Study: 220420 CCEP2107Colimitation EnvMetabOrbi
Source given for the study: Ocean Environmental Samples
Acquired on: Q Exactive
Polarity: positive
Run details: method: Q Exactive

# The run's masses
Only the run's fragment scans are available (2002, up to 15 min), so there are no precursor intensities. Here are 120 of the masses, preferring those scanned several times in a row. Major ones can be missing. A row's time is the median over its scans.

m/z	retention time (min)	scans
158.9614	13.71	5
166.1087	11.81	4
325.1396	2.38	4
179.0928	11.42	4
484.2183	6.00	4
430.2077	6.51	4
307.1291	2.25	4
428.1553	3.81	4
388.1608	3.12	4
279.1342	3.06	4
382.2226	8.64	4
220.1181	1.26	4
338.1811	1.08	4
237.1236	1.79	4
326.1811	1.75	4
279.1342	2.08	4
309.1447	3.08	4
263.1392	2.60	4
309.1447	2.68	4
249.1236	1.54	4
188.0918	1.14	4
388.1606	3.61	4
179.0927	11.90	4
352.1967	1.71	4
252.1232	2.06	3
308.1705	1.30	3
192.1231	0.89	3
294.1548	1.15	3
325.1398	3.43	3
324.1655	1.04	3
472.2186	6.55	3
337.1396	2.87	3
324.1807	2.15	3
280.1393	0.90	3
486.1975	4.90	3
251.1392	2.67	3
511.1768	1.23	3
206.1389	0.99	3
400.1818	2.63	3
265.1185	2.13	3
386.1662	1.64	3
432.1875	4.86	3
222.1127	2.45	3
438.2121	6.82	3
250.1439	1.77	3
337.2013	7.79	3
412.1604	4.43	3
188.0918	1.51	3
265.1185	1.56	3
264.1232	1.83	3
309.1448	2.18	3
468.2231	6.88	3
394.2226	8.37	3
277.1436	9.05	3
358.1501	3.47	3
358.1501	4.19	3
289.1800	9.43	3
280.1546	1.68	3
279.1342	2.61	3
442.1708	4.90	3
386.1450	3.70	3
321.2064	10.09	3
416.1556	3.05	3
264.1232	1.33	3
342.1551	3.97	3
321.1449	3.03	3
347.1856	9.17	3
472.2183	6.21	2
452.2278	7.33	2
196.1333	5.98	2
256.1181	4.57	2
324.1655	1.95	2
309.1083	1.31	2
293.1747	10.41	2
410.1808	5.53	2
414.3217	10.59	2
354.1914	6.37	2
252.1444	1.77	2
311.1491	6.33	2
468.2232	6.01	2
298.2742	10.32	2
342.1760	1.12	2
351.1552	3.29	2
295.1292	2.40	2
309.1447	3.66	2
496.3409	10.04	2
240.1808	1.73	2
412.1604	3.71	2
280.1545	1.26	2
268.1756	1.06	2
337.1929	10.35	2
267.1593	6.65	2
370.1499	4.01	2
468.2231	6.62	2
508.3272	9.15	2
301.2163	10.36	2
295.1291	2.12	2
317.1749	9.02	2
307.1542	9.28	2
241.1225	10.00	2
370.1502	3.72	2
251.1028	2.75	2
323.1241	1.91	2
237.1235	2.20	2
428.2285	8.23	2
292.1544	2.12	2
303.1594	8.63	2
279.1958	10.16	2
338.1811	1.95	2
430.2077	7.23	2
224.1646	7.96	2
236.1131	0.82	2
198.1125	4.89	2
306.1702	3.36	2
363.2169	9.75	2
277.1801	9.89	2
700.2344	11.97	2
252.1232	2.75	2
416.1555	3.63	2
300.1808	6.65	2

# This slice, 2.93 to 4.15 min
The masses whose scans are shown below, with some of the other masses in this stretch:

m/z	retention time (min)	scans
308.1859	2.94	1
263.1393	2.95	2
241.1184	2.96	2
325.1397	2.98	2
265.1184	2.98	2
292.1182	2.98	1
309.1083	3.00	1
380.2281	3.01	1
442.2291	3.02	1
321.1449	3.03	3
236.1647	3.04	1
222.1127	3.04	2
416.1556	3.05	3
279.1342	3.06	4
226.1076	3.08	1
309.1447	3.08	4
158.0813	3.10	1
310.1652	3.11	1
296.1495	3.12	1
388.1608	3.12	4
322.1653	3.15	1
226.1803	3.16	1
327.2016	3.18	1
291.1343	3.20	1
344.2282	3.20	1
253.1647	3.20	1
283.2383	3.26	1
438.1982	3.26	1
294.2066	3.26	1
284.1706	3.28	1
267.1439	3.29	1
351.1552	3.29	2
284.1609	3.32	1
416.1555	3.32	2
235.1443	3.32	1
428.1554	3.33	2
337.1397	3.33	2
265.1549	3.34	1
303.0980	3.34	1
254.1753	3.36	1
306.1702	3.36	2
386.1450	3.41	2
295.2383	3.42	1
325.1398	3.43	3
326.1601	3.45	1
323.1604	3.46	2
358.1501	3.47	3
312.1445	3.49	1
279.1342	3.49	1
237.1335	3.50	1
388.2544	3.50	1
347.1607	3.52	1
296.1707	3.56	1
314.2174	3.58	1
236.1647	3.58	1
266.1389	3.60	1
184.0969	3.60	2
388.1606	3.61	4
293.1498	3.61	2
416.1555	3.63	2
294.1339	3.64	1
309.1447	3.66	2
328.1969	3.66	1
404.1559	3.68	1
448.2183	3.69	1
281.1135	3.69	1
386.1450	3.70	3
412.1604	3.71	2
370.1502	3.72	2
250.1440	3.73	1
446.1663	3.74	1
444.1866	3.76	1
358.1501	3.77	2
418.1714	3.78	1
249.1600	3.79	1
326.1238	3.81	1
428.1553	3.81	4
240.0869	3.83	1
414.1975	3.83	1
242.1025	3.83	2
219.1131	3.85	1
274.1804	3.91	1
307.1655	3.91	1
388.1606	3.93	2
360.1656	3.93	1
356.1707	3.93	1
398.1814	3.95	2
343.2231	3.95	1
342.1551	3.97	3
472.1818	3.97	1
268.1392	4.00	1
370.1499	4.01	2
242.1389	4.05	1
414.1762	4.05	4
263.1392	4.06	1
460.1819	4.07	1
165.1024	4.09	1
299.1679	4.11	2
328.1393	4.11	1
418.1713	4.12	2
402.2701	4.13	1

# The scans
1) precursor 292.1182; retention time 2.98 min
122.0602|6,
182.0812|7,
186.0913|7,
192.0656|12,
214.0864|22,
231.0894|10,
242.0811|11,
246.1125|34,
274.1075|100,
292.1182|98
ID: Ion formula C15H18NO5+; adduct and structure open. Estimated probability 1.00.
Peak assignments: 292.1182 = precursor | 274.1075 = C15H16NO4+ loss of H2O | 246.1125 = C14H16NO3+ loss of CH2O2 | 242.0811 = C14H12NO3+ | 231.0894 = C13H13NO3+• | 214.0864 = C13H12NO2+ loss of C2H6O3 | 192.0656 = C10H10NO3+ loss of C5H8O2 | 186.0913 = C12H12NO+ loss of C3H6O4 | 182.0812 = C9H12NO3+ loss of C6H6O2 | 122.0602 = C7H8NO+ loss of C8H10O4

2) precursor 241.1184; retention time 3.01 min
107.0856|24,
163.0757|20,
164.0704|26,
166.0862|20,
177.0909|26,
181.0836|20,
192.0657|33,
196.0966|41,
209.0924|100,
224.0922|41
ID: Likely formula C11H16N2O4 ([M+H]+, ion C11H17N2O4+). Estimated probability 0.83.
Peak assignments: 224.0922 = C11H14NO4+ loss of NH3 | 209.0924 = C10H13N2O3+ loss of CH4O | 196.0966 = C10H14NO3+ loss of CH3NO | 192.0657 = C10H10NO3+ | 166.0862 = C9H12NO2+ loss of C2H5NO2 | 164.0704 = C9H10NO2+ loss of C2H7NO2 | 163.0757 = C10H11O2+ loss of CH6N2O2 | 107.0856 = C8H11+ loss of C3H6N2O4

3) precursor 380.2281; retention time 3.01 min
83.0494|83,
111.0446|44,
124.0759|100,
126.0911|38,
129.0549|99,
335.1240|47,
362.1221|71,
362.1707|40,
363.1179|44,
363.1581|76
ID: By mass alone: 129.0549 C6H9O3+, 126.0911 C7H12NO+, 124.0759 C7H10NO+, 111.0446 C6H7O2+, 83.0494 C5H7O+. Tentative formulas, best first: C17H34NO8+, score 0.45.

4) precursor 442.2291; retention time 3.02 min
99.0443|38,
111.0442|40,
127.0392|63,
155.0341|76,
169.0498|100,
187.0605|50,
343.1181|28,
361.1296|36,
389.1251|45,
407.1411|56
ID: Likely formula C18H32O11 ([M+NH4]+, ion C18H36NO11+). Estimated probability 0.96.
Peak assignments: 187.0605 = C8H11O5+ | 169.0498 = C8H9O4+ | 155.0341 = C7H7O4+ | 127.0392 = C6H7O3+ | 111.0442 = C6H7O2+ | 99.0443 = C5H7O2+

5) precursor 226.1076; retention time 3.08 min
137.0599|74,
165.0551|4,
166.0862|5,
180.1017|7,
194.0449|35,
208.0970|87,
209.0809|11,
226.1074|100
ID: Likely formula C11H15NO4 ([M+H]+, ion C11H16NO4+). Estimated probability 0.89.
Peak assignments: 226.1074 = precursor | 209.0809 = C11H13O4+ loss of NH3 | 208.0970 = C11H14NO3+ loss of H2O | 180.1017 = C10H14NO2+ loss of CH2O2 | 166.0862 = C9H12NO2+ loss of C2H4O2 | 165.0551 = C9H9O3+ loss of C2H7NO | 137.0599 = C8H9O2+ loss of C3H7NO2

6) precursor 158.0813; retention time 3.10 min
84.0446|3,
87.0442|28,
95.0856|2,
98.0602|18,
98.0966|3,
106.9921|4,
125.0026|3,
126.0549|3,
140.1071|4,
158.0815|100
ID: Ion formula C7H12NO3+; adduct and structure open. Estimated probability 0.98.
Peak assignments: 158.0815 = precursor | 126.0549 = C6H8NO2+ loss of CH4O | 98.0602 = C5H8NO+ loss of C2H4O2 | 87.0442 = C4H7O2+ loss of C3H5NO | 84.0446 = C4H6NO+ loss of C3H6O2

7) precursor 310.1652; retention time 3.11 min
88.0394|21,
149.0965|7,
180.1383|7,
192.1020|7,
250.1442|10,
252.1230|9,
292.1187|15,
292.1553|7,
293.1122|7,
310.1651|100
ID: Ion formula C16H24NO5+; adduct and structure open. Estimated probability 1.00.
Peak assignments: 310.1651 = precursor | 292.1553 = C16H22NO4+ loss of H2O | 252.1230 = C13H18NO4+ loss of C3H6O | 250.1442 = C14H20NO3+ loss of C2H4O2 | 192.1020 = C11H14NO2+ loss of C5H10O3 | 180.1383 = C11H18NO+ loss of C5H6O4 | 149.0965 = C10H13O+ loss of C6H11NO4 | 88.0394 = C3H6NO2+

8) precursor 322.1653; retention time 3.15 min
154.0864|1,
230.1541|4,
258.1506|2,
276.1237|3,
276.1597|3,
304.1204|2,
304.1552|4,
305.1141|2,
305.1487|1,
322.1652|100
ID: Ion formula C17H24NO5+; adduct and structure open. Estimated probability 0.94.
Peak assignments: 322.1652 = precursor | 304.1552 = C17H22NO4+ loss of H2O | 276.1597 = C16H22NO3+ loss of CH2O2 | 276.1237 = C15H18NO4+ loss of C2H6O | 230.1541 = C15H20NO+ loss of C2H4O4 | 154.0864 = C8H12NO2+ loss of C9H12O3

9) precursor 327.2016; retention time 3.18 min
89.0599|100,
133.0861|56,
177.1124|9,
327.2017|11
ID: Ion formula C14H31O8+; adduct and structure open. Estimated probability 1.00.
Peak assignments: 327.2017 = precursor | 177.1124 = C8H17O4+ loss of C6H14O4 | 133.0861 = C6H13O3+ loss of C8H18O5 | 89.0599 = C4H9O2+

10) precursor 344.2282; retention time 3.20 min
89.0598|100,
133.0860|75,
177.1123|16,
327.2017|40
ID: C14H30O8, seen as [M+NH4]+; assigned to heptaethylene glycol, OCCOCCOCCOCCOCCOCCOCCO. Estimated probability 0.96.
Peak assignments: 327.2017 = C14H31O8+ loss of NH3 | 177.1123 = C8H17O4+ from *CCOCCOCCOCCO | 133.0860 = C6H13O3+ from *CCOCCOCCO | 89.0598 = C4H9O2+ from *CCOCCO
Chance of each structure for C14H30O8 [M+NH4]+: 0.96 heptaethylene glycol, OCCOCCOCCOCCOCCOCCOCCO | 0.04 other

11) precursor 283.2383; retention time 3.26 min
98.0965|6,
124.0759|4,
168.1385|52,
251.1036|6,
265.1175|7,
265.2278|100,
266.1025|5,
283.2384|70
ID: Ion formula C16H31N2O2+; adduct and structure open. Estimated probability 0.91.
Peak assignments: 283.2384 = precursor | 265.2278 = C16H29N2O+ loss of H2O | 168.1385 = C10H18NO+ loss of C6H13NO | 124.0759 = C7H10NO+ loss of C9H21NO | 98.0965 = C6H12N+ loss of C10H19NO2

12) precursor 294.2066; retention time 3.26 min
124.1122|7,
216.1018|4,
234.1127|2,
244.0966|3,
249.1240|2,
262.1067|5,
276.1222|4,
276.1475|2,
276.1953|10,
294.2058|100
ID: Ion formula C17H28NO3+; adduct and structure open.

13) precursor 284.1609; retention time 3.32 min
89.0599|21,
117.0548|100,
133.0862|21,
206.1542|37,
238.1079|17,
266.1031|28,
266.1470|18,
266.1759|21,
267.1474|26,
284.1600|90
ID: Best ion formula, uncertain: C13H22N3O4+. This spectrum alone may not be enough to confirm it. Estimated probability 0.64.
Peak assignments: 284.1600 = precursor | 238.1079 = C12H16NO4+ loss of CH6N2 | 133.0862 = C6H13O3+ loss of C7H9N3O | 117.0548 = C5H9O3+ loss of C8H13N3O | 89.0599 = C4H9O2+ loss of C9H13N3O2
Chance of each structure for C13H21N3O4 [M+H]+: 0.09 Pro-Ala-Pro, CC(NC(=O)C1CCCN1)C(=O)N1CCCC1C(=O)O | 0.05 Ala-Pro-Pro, CC(N)C(=O)N1CCCC1C(=O)N1CCCC1C(=O)O | 0.86 other

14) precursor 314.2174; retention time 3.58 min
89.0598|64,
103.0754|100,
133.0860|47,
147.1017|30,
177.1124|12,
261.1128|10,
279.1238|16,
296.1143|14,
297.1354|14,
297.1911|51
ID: Likely formula C13H28O7 ([M+NH4]+, ion C13H32NO7+). Estimated probability 1.00.
Peak assignments: 297.1911 = C13H29O7+ loss of NH3 | 147.1017 = C7H15O3+ | 133.0860 = C6H13O3+ | 103.0754 = C5H11O2+ | 89.0598 = C4H9O2+
Chance of each structure for C13H28O7 [M+NH4]+: 0.46 hexaethylene glycol monomethyl ether, COCCOCCOCCOCCOCCOCCO | 0.54 other

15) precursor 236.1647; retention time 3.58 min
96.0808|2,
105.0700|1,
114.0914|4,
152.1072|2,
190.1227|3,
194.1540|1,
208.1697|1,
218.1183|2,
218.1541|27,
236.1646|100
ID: Ion formula C14H22NO2+; adduct and structure open. Estimated probability 1.00.
Peak assignments: 236.1646 = precursor | 218.1541 = C14H20NO+ loss of H2O | 208.1697 = C13H22NO+ loss of CO | 194.1540 = C12H20NO+ loss of C2H2O | 190.1227 = C12H16NO+ loss of C2H6O | 152.1072 = C9H14NO+ loss of C5H8O | 114.0914 = C6H12NO+ loss of C8H10O | 105.0700 = C8H9+ loss of C6H13NO2 | 96.0808 = C6H10N+ loss of C8H12O2

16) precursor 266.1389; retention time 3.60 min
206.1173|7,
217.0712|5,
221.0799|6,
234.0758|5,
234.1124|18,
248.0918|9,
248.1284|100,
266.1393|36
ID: Ion formula C14H20NO4+; adduct and structure open. Estimated probability 1.00.
Peak assignments: 266.1393 = precursor | 248.1284 = C14H18NO3+ loss of H2O | 234.1124 = C13H16NO3+ loss of CH4O | 206.1173 = C12H16NO2+ loss of C2H4O2

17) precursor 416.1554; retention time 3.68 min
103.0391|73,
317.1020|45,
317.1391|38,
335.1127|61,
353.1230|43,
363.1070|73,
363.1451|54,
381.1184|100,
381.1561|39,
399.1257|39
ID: Likely formula C18H22O10 ([M+NH4]+, ion C18H26NO10+). Estimated probability 0.97.
Peak assignments: 381.1184 = C18H21O9+ loss of H2O + NH3 | 363.1070 = C18H19O8+ loss of 2 H2O + NH3 | 353.1230 = C17H21O8+ loss of CH5NO2 | 335.1127 = C17H19O7+ | 317.1020 = C17H17O6+ | 103.0391 = C4H7O3+

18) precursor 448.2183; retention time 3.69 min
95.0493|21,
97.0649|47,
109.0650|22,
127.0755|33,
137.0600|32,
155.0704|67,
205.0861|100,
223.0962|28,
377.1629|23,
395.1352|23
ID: Likely formula C20H30O10 ([M+NH4]+, ion C20H34NO10+). Estimated probability 0.95.
Peak assignments: 223.0962 = C12H15O4+ | 205.0861 = C12H13O3+ | 155.0704 = C8H11O3+ | 137.0600 = C8H9O2+ | 127.0755 = C7H11O2+ | 109.0650 = C7H9O+ | 97.0649 = C6H9O+ | 95.0493 = C6H7O+

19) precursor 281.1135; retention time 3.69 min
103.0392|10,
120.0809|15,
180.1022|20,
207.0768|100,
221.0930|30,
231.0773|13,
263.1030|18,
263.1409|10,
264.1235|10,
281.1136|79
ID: Likely formula C13H16N2O5 ([M+H]+, ion C13H17N2O5+). Estimated probability 0.84.
Peak assignments: 281.1136 = precursor | 263.1030 = C13H15N2O4+ loss of H2O | 231.0773 = C12H11N2O3+ | 221.0930 = C11H13N2O3+ loss of C2H4O2 | 207.0768 = C10H11N2O3+ loss of C3H6O2 | 180.1022 = C10H14NO2+ loss of C3H3NO3 | 120.0809 = C8H10N+ loss of C5H7NO5 | 103.0392 = C4H7O3+ loss of C9H10N2O2

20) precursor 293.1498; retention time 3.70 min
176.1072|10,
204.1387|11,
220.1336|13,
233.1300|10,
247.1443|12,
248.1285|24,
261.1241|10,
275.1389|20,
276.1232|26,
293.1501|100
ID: Likely formula C15H20N2O4 ([M+H]+, ion C15H21N2O4+). Estimated probability 0.73.
Peak assignments: 293.1501 = precursor | 276.1232 = C15H18NO4+ loss of NH3 | 275.1389 = C15H19N2O3+ loss of H2O | 261.1241 = C14H17N2O3+ loss of CH4O | 248.1285 = C14H18NO3+ loss of CH3NO | 247.1443 = C14H19N2O2+ loss of CH2O2 | 220.1336 = C13H18NO2+ loss of C2H3NO2 | 204.1387 = C13H18NO+ loss of C2H3NO3 | 176.1072 = C11H14NO+ loss of C4H7NO3
Chance of each structure for C15H20N2O4 [M+H]+: 0.10 Epiderstatin, CC1CC(C)C(O)=NC1=CC(=O)CC1CC(=O)N=C(O)C1 | 0.06 Bripiodionen, CC(C)C1OC(=C2C(=O)C(CC(N)=O)N=C2O)C=CC1C | 0.84 other

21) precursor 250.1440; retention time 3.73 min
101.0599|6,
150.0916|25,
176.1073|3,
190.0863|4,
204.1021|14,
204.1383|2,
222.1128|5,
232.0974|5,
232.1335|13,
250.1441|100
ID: Ion formula C14H20NO3+; adduct and structure open. Estimated probability 1.00.
Peak assignments: 250.1441 = precursor | 232.1335 = C14H18NO2+ loss of H2O | 222.1128 = C12H16NO3+ loss of C2H4 | 204.1383 = C13H18NO+ loss of CH2O2 | 204.1021 = C12H14NO2+ loss of C2H6O | 190.0863 = C11H12NO2+ loss of C3H8O | 176.1073 = C11H14NO+ loss of C3H6O2 | 150.0916 = C9H12NO+ loss of C5H8O2 | 101.0599 = C5H9O2+ loss of C9H11NO

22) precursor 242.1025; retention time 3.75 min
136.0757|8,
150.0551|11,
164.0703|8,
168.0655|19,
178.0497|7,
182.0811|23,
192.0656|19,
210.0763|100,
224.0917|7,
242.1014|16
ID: Likely formula C11H15NO5 ([M+H]+, ion C11H16NO5+). Estimated probability 0.86.
Peak assignments: 242.1014 = precursor | 224.0917 = C11H14NO4+ loss of H2O | 210.0763 = C10H12NO4+ loss of CH4O | 192.0656 = C10H10NO3+ | 182.0811 = C9H12NO3+ loss of C2H4O2 | 178.0497 = C9H8NO3+ | 168.0655 = C8H10NO3+ loss of C3H6O2 | 164.0703 = C9H10NO2+ loss of C2H6O3 | 150.0551 = C8H8NO2+ loss of C3H8O3 | 136.0757 = C8H10NO+ loss of C3H6O4

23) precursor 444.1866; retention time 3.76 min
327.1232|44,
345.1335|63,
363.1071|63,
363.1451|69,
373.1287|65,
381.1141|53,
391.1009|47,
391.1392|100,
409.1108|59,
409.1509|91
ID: Likely formula C20H26O10 ([M+NH4]+, ion C20H30NO10+). Estimated probability 0.91.
Peak assignments: 409.1509 = C20H25O9+ loss of H2O + NH3 | 391.1392 = C20H23O8+ loss of 2 H2O + NH3 | 373.1287 = C20H21O7+ | 363.1451 = C19H23O7+ | 363.1071 = C18H19O8+ | 345.1335 = C19H21O6+ | 327.1232 = C19H19O5+

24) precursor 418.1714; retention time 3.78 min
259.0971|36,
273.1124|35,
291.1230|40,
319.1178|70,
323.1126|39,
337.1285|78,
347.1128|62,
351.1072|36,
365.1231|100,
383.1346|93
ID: Likely formula C18H24O10 ([M+NH4]+, ion C18H28NO10+). Estimated probability 0.93.
Peak assignments: 383.1346 = C18H23O9+ loss of H2O + NH3 | 365.1231 = C18H21O8+ loss of 2 H2O + NH3 | 351.1072 = C17H19O8+ | 347.1128 = C18H19O7+ | 337.1285 = C17H21O7+ | 323.1126 = C16H19O7+ | 319.1178 = C17H19O6+ | 291.1230 = C16H19O5+ | 273.1124 = C16H17O4+ | 259.0971 = C15H15O4+

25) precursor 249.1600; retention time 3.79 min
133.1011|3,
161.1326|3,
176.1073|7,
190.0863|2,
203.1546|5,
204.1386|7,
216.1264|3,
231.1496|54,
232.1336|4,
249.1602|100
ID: Ion formula C14H21N2O2+; adduct and structure open. Estimated probability 0.97.
Peak assignments: 249.1602 = precursor | 232.1336 = C14H18NO2+ loss of NH3 | 231.1496 = C14H19N2O+ loss of H2O | 204.1386 = C13H18NO+ loss of CH3NO | 203.1546 = C13H19N2+ loss of CH2O2 | 190.0863 = C11H12NO2+ loss of C3H9N | 176.1073 = C11H14NO+ loss of C3H7NO | 161.1326 = C12H17+ loss of C2H4N2O2 | 133.1011 = C10H13+ loss of C4H8N2O2

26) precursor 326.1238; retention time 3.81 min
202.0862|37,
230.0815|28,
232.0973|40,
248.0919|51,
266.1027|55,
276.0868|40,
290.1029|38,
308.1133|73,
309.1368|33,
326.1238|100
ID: Likely formula C15H19NO7 ([M+H]+, ion C15H20NO7+). Estimated probability 0.77.
Peak assignments: 326.1238 = precursor | 308.1133 = C15H18NO6+ loss of H2O | 290.1029 = C15H16NO5+ loss of 2 H2O | 276.0868 = C14H14NO5+ | 266.1027 = C13H16NO5+ loss of C2H4O2 | 248.0919 = C13H14NO4+ loss of C2H6O3 | 232.0973 = C13H14NO3+ loss of C2H6O4 | 230.0815 = C13H12NO3+ | 202.0862 = C12H12NO2+ loss of C3H8O5

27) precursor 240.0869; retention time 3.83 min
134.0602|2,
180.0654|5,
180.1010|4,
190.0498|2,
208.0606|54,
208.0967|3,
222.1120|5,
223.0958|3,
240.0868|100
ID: Ion formula C11H14NO5+; adduct and structure open. Estimated probability 1.00.
Peak assignments: 240.0868 = precursor | 208.0606 = C10H10NO4+ loss of CH4O | 190.0498 = C10H8NO3+ | 180.0654 = C9H10NO3+ loss of C2H4O2 | 134.0602 = C8H8NO+ loss of C3H6O4

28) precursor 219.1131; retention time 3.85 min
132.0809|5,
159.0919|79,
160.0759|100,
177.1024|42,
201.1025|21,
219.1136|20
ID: Likely formula C12H14N2O2 ([M+H]+, ion C12H15N2O2+). Estimated probability 1.00. Likely class: Indoles and derivatives.
Peak assignments: 219.1136 = precursor | 201.1025 = C12H13N2O+ loss of H2O | 177.1024 = C10H13N2O+ loss of C2H2O | 160.0759 = C10H10NO+ loss of C2H5NO | 159.0919 = C10H11N2+ loss of C2H4O2 | 132.0809 = C9H10N+ loss of C3H5NO2
Chance of each structure for C12H14N2O2 [M+H]+: 0.11 N-Acetylserotonin, CC(=O)NCCc1c[nH]c2ccc(O)cc12 | 0.03 3a-acetoxyl-1,2,3,3a,8,8a-hexahydropyrrolo-[2,3-b]indol, CC(=O)OC12CCNC1Nc1ccccc12 | 0.86 other

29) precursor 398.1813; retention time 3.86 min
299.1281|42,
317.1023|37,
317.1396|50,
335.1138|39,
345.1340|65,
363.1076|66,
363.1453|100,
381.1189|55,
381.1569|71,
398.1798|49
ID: Likely formula C19H24O8 ([M+NH4]+, ion C19H28NO8+). Estimated probability 0.97.
Peak assignments: 398.1798 = precursor | 363.1453 = C19H23O7+ loss of H2O + NH3 | 345.1340 = C19H21O6+ loss of 2 H2O + NH3 | 335.1138 = C17H19O7+ | 317.1396 = C18H21O5+ | 317.1023 = C17H17O6+ | 299.1281 = C18H19O4+

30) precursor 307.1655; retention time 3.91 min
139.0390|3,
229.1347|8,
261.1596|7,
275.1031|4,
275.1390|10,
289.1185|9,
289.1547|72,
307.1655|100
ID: Likely formula C16H22N2O4 ([M+H]+, ion C16H23N2O4+). Estimated probability 0.89.
Peak assignments: 307.1655 = precursor | 289.1547 = C16H21N2O3+ loss of H2O | 275.1390 = C15H19N2O3+ loss of CH4O | 261.1596 = C15H21N2O2+ loss of CH2O2 | 229.1347 = C14H17N2O+ loss of C2H6O3 | 139.0390 = C7H7O3+ loss of C9H16N2O

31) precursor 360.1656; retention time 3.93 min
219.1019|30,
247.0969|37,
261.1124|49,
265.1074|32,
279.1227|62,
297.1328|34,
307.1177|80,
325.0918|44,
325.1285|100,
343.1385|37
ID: Likely formula C16H22O8 ([M+NH4]+, ion C16H26NO8+). Estimated probability 0.98.
Peak assignments: 343.1385 = C16H23O8+ loss of NH3 | 325.1285 = C16H21O7+ loss of H2O + NH3 | 307.1177 = C16H19O6+ loss of 2 H2O + NH3 | 297.1328 = C15H21O6+ loss of CH5NO2 | 279.1227 = C15H19O5+ | 265.1074 = C14H17O5+ | 261.1124 = C15H17O4+ | 247.0969 = C14H15O4+ | 219.1019 = C13H15O3+

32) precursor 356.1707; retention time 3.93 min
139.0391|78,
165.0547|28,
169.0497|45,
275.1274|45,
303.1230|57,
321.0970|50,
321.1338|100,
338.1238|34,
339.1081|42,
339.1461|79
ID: Likely formula C17H22O7 ([M+NH4]+, ion C17H26NO7+). Estimated probability 0.99.
Peak assignments: 321.1338 = C17H21O6+ loss of H2O + NH3 | 303.1230 = C17H19O5+ loss of 2 H2O + NH3 | 275.1274 = C16H19O4+ | 169.0497 = C8H9O4+ loss of C9H17NO3 | 165.0547 = C9H9O3+ loss of C8H17NO4 | 139.0391 = C7H7O3+

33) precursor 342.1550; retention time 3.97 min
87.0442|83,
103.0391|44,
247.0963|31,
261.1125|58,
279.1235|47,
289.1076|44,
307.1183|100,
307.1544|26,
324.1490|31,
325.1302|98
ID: Likely formula C16H20O7 ([M+NH4]+, ion C16H24NO7+). Estimated probability 0.93.
Peak assignments: 307.1183 = C16H19O6+ loss of H2O + NH3 | 289.1076 = C16H17O5+ loss of 2 H2O + NH3 | 279.1235 = C15H19O5+ loss of CH5NO2 | 261.1125 = C15H17O4+ | 247.0963 = C14H15O4+ | 103.0391 = C4H7O3+ | 87.0442 = C4H7O2+

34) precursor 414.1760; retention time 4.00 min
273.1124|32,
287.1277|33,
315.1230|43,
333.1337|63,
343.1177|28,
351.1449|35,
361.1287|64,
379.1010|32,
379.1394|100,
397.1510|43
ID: Likely formula C19H24O9 ([M+NH4]+, ion C19H28NO9+). Estimated probability 0.97.
Peak assignments: 379.1394 = C19H23O8+ loss of H2O + NH3 | 361.1287 = C19H21O7+ loss of 2 H2O + NH3 | 351.1449 = C18H23O7+ loss of CH5NO2 | 343.1177 = C19H19O6+ | 333.1337 = C18H21O6+ | 315.1230 = C18H19O5+ | 287.1277 = C17H19O4+ | 273.1124 = C16H17O4+

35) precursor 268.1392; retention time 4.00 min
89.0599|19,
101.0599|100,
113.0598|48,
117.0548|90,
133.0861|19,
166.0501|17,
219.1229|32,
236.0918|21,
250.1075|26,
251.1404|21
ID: Likely formula C10H18O7 ([M+NH4]+, ion C10H22NO7+). Estimated probability 0.89.
Peak assignments: 166.0501 = C8H8NO3+ | 133.0861 = C6H13O3+ loss of C4H9NO4 | 117.0548 = C5H9O3+ loss of C5H13NO4 | 113.0598 = C6H9O2+ | 101.0599 = C5H9O2+ loss of C5H13NO5 | 89.0599 = C4H9O2+ loss of C6H13NO5

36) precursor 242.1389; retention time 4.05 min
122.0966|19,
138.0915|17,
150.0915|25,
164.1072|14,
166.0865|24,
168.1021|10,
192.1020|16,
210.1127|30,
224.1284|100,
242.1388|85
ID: Likely formula C12H19NO4 ([M+H]+, ion C12H20NO4+). Estimated probability 0.91.
Peak assignments: 242.1388 = precursor | 224.1284 = C12H18NO3+ loss of H2O | 210.1127 = C11H16NO3+ loss of CH4O | 192.1020 = C11H14NO2+ | 168.1021 = C9H14NO2+ loss of C3H6O2 | 166.0865 = C9H12NO2+ loss of C3H8O2 | 164.1072 = C10H14NO+ loss of C2H6O3 | 150.0915 = C9H12NO+ loss of C3H8O3 | 138.0915 = C8H12NO+ loss of C4H8O3 | 122.0966 = C8H12N+ loss of C4H8O4

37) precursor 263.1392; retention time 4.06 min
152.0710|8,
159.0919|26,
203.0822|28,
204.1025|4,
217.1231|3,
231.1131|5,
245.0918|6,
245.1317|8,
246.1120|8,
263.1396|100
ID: Best ion formula, uncertain: C14H19N2O3+. Estimated probability 0.81.
Peak assignments: 263.1396 = precursor | 246.1120 = C14H16NO3+ loss of NH3 | 231.1131 = C13H15N2O2+ loss of CH4O | 204.1025 = C12H14NO2+ loss of C2H5NO | 203.0822 = C11H11N2O2+ loss of C3H8O | 159.0919 = C10H11N2+ loss of C4H8O3 | 152.0710 = C8H10NO2+ loss of C6H9NO

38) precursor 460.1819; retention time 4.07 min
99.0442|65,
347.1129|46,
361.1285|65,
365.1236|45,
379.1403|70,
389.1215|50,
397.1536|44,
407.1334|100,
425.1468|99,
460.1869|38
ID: Ion formula C20H30NO11+; adduct and structure open. Estimated probability 0.99.
Peak assignments: 460.1869 = precursor | 407.1334 = C20H23O9+ loss of 2 H2O + NH3 | 379.1403 = C19H23O8+ | 365.1236 = C18H21O8+ | 361.1285 = C19H21O7+ | 347.1129 = C18H19O7+ | 99.0442 = C5H7O2+

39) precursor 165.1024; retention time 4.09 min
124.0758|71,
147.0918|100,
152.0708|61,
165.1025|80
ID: Ion formula C9H13N2O+; adduct and structure open. Estimated probability 1.00. Likely class: Pyridines and derivatives.
Peak assignments: 165.1025 = precursor | 147.0918 = C9H11N2+ loss of H2O | 124.0758 = C7H10NO+ loss of C2H3N

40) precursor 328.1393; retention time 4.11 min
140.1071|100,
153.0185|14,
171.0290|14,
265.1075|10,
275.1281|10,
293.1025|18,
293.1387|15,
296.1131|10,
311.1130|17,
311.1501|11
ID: Ion formula C15H22NO7+; adduct and structure open. Estimated probability 1.00.
Peak assignments: 311.1130 = C15H19O7+ loss of NH3 | 296.1131 = C14H18NO6+ loss of CH4O | 293.1025 = C15H17O6+ loss of H2O + NH3 | 265.1075 = C14H17O5+ loss of CH5NO2 | 171.0290 = C7H7O5+ loss of C8H15NO2 | 153.0185 = C7H5O4+ loss of C8H17NO3 | 140.1071 = C8H14NO+ loss of C7H8O6

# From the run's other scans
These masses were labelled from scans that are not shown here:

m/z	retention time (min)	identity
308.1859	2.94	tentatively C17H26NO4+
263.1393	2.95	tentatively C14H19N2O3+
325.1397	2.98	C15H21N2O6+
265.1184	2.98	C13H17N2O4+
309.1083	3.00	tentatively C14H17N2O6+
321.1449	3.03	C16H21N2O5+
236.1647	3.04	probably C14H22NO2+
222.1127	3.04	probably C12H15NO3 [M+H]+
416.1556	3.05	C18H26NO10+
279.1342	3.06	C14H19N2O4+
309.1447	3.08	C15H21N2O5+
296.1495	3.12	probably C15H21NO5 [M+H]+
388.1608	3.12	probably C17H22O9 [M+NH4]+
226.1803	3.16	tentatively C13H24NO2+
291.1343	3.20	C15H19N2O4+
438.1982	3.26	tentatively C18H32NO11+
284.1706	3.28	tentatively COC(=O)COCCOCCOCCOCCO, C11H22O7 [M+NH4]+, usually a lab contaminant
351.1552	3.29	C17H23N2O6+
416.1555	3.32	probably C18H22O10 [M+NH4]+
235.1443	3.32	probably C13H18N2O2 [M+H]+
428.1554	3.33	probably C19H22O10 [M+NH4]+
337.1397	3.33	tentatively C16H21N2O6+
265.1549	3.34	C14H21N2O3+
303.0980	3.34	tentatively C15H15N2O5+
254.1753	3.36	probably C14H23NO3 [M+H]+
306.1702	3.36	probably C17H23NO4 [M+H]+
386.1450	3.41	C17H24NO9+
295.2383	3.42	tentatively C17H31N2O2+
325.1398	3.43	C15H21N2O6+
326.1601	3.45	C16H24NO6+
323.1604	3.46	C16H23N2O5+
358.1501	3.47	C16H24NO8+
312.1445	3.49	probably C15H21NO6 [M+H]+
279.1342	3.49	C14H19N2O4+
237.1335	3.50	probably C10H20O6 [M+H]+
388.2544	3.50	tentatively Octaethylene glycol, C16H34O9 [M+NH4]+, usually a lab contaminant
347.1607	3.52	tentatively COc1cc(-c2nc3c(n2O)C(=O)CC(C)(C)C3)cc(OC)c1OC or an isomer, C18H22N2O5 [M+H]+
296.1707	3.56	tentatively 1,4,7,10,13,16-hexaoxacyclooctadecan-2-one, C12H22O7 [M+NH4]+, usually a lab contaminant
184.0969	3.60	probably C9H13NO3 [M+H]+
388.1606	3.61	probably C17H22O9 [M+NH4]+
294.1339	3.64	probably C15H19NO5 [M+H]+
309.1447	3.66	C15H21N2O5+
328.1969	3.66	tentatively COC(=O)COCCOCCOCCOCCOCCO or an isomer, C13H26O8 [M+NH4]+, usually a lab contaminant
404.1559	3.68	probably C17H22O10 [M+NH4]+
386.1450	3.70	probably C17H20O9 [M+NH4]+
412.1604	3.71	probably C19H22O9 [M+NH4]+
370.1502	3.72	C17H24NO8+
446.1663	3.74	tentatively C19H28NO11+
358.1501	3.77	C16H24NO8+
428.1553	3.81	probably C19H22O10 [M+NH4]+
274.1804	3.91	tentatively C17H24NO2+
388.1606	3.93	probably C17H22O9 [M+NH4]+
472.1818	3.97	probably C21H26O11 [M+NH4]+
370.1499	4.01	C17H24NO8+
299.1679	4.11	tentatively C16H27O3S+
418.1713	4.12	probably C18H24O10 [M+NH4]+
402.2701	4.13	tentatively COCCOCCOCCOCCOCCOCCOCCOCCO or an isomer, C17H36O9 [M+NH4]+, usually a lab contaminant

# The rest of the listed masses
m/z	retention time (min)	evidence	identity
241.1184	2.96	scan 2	probably C11H16N2O4 [M+H]+
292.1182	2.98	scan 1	C15H18NO5+
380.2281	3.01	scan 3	no label
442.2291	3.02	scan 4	probably C18H32O11 [M+NH4]+
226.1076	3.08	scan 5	probably C11H15NO4 [M+H]+
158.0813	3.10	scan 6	C7H12NO3+
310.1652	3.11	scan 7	C16H24NO5+
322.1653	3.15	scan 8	C17H24NO5+
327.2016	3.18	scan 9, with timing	probably [M+H]+ of the molecule that gives 344.2282 (heptaethylene glycol), usually a lab contaminant
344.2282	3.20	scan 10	heptaethylene glycol, C14H30O8 [M+NH4]+, usually a lab contaminant
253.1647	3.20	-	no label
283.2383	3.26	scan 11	C16H31N2O2+
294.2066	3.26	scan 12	probably C17H28NO3+
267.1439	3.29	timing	probably [M+H]+ of the molecule that gives 284.1706 (tentatively COC(=O)COCCOCCOCCOCCO), usually a lab contaminant
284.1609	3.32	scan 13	tentatively C13H22N3O4+
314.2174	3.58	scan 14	probably C13H28O7 [M+NH4]+
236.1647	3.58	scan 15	C14H22NO2+
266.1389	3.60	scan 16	C14H20NO4+
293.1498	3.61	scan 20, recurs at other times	probably C15H20N2O4 [M+H]+ (perhaps background, or a peak's tail)
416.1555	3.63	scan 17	probably C18H22O10 [M+NH4]+
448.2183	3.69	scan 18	probably C20H30O10 [M+NH4]+
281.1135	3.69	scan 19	probably C13H16N2O5 [M+H]+
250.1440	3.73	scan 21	C14H20NO3+
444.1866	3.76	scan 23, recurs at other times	probably C20H26O10 [M+NH4]+ (perhaps background, or a peak's tail)
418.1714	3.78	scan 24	probably C18H24O10 [M+NH4]+
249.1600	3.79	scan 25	C14H21N2O2+
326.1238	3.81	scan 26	probably C15H19NO7 [M+H]+
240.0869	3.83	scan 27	C11H14NO5+
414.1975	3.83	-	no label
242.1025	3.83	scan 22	probably C11H15NO5 [M+H]+
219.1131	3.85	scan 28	probably C12H14N2O2 [M+H]+
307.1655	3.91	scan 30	probably C16H22N2O4 [M+H]+
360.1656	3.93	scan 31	probably C16H22O8 [M+NH4]+
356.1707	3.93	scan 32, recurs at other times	probably C17H22O7 [M+NH4]+ (perhaps background, or a peak's tail)
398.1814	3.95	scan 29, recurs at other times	probably C19H24O8 [M+NH4]+ (perhaps background, or a peak's tail)
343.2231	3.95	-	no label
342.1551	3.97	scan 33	probably C16H20O7 [M+NH4]+
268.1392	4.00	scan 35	probably C10H18O7 [M+NH4]+
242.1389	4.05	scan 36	probably C12H19NO4 [M+H]+
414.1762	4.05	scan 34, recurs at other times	probably C19H24O9 [M+NH4]+ (perhaps background, or a peak's tail)
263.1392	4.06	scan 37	tentatively C14H19N2O3+
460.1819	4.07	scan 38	C20H30NO11+
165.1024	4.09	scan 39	C9H13N2O+
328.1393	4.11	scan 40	C15H22NO7+

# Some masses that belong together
- At 3.20 min, 2 masses probably come from one molecule, heptaethylene glycol (C14H30O8), usually a lab contaminant: 344.2282 [M+NH4]+ and 327.2016 [M+H]+.
- At 3.28 min, 2 masses probably come from one molecule, tentatively COC(=O)COCCOCCOCCOCCO (C11H22O7), usually a lab contaminant: 284.1706 [M+NH4]+ and 267.1439 [M+H]+.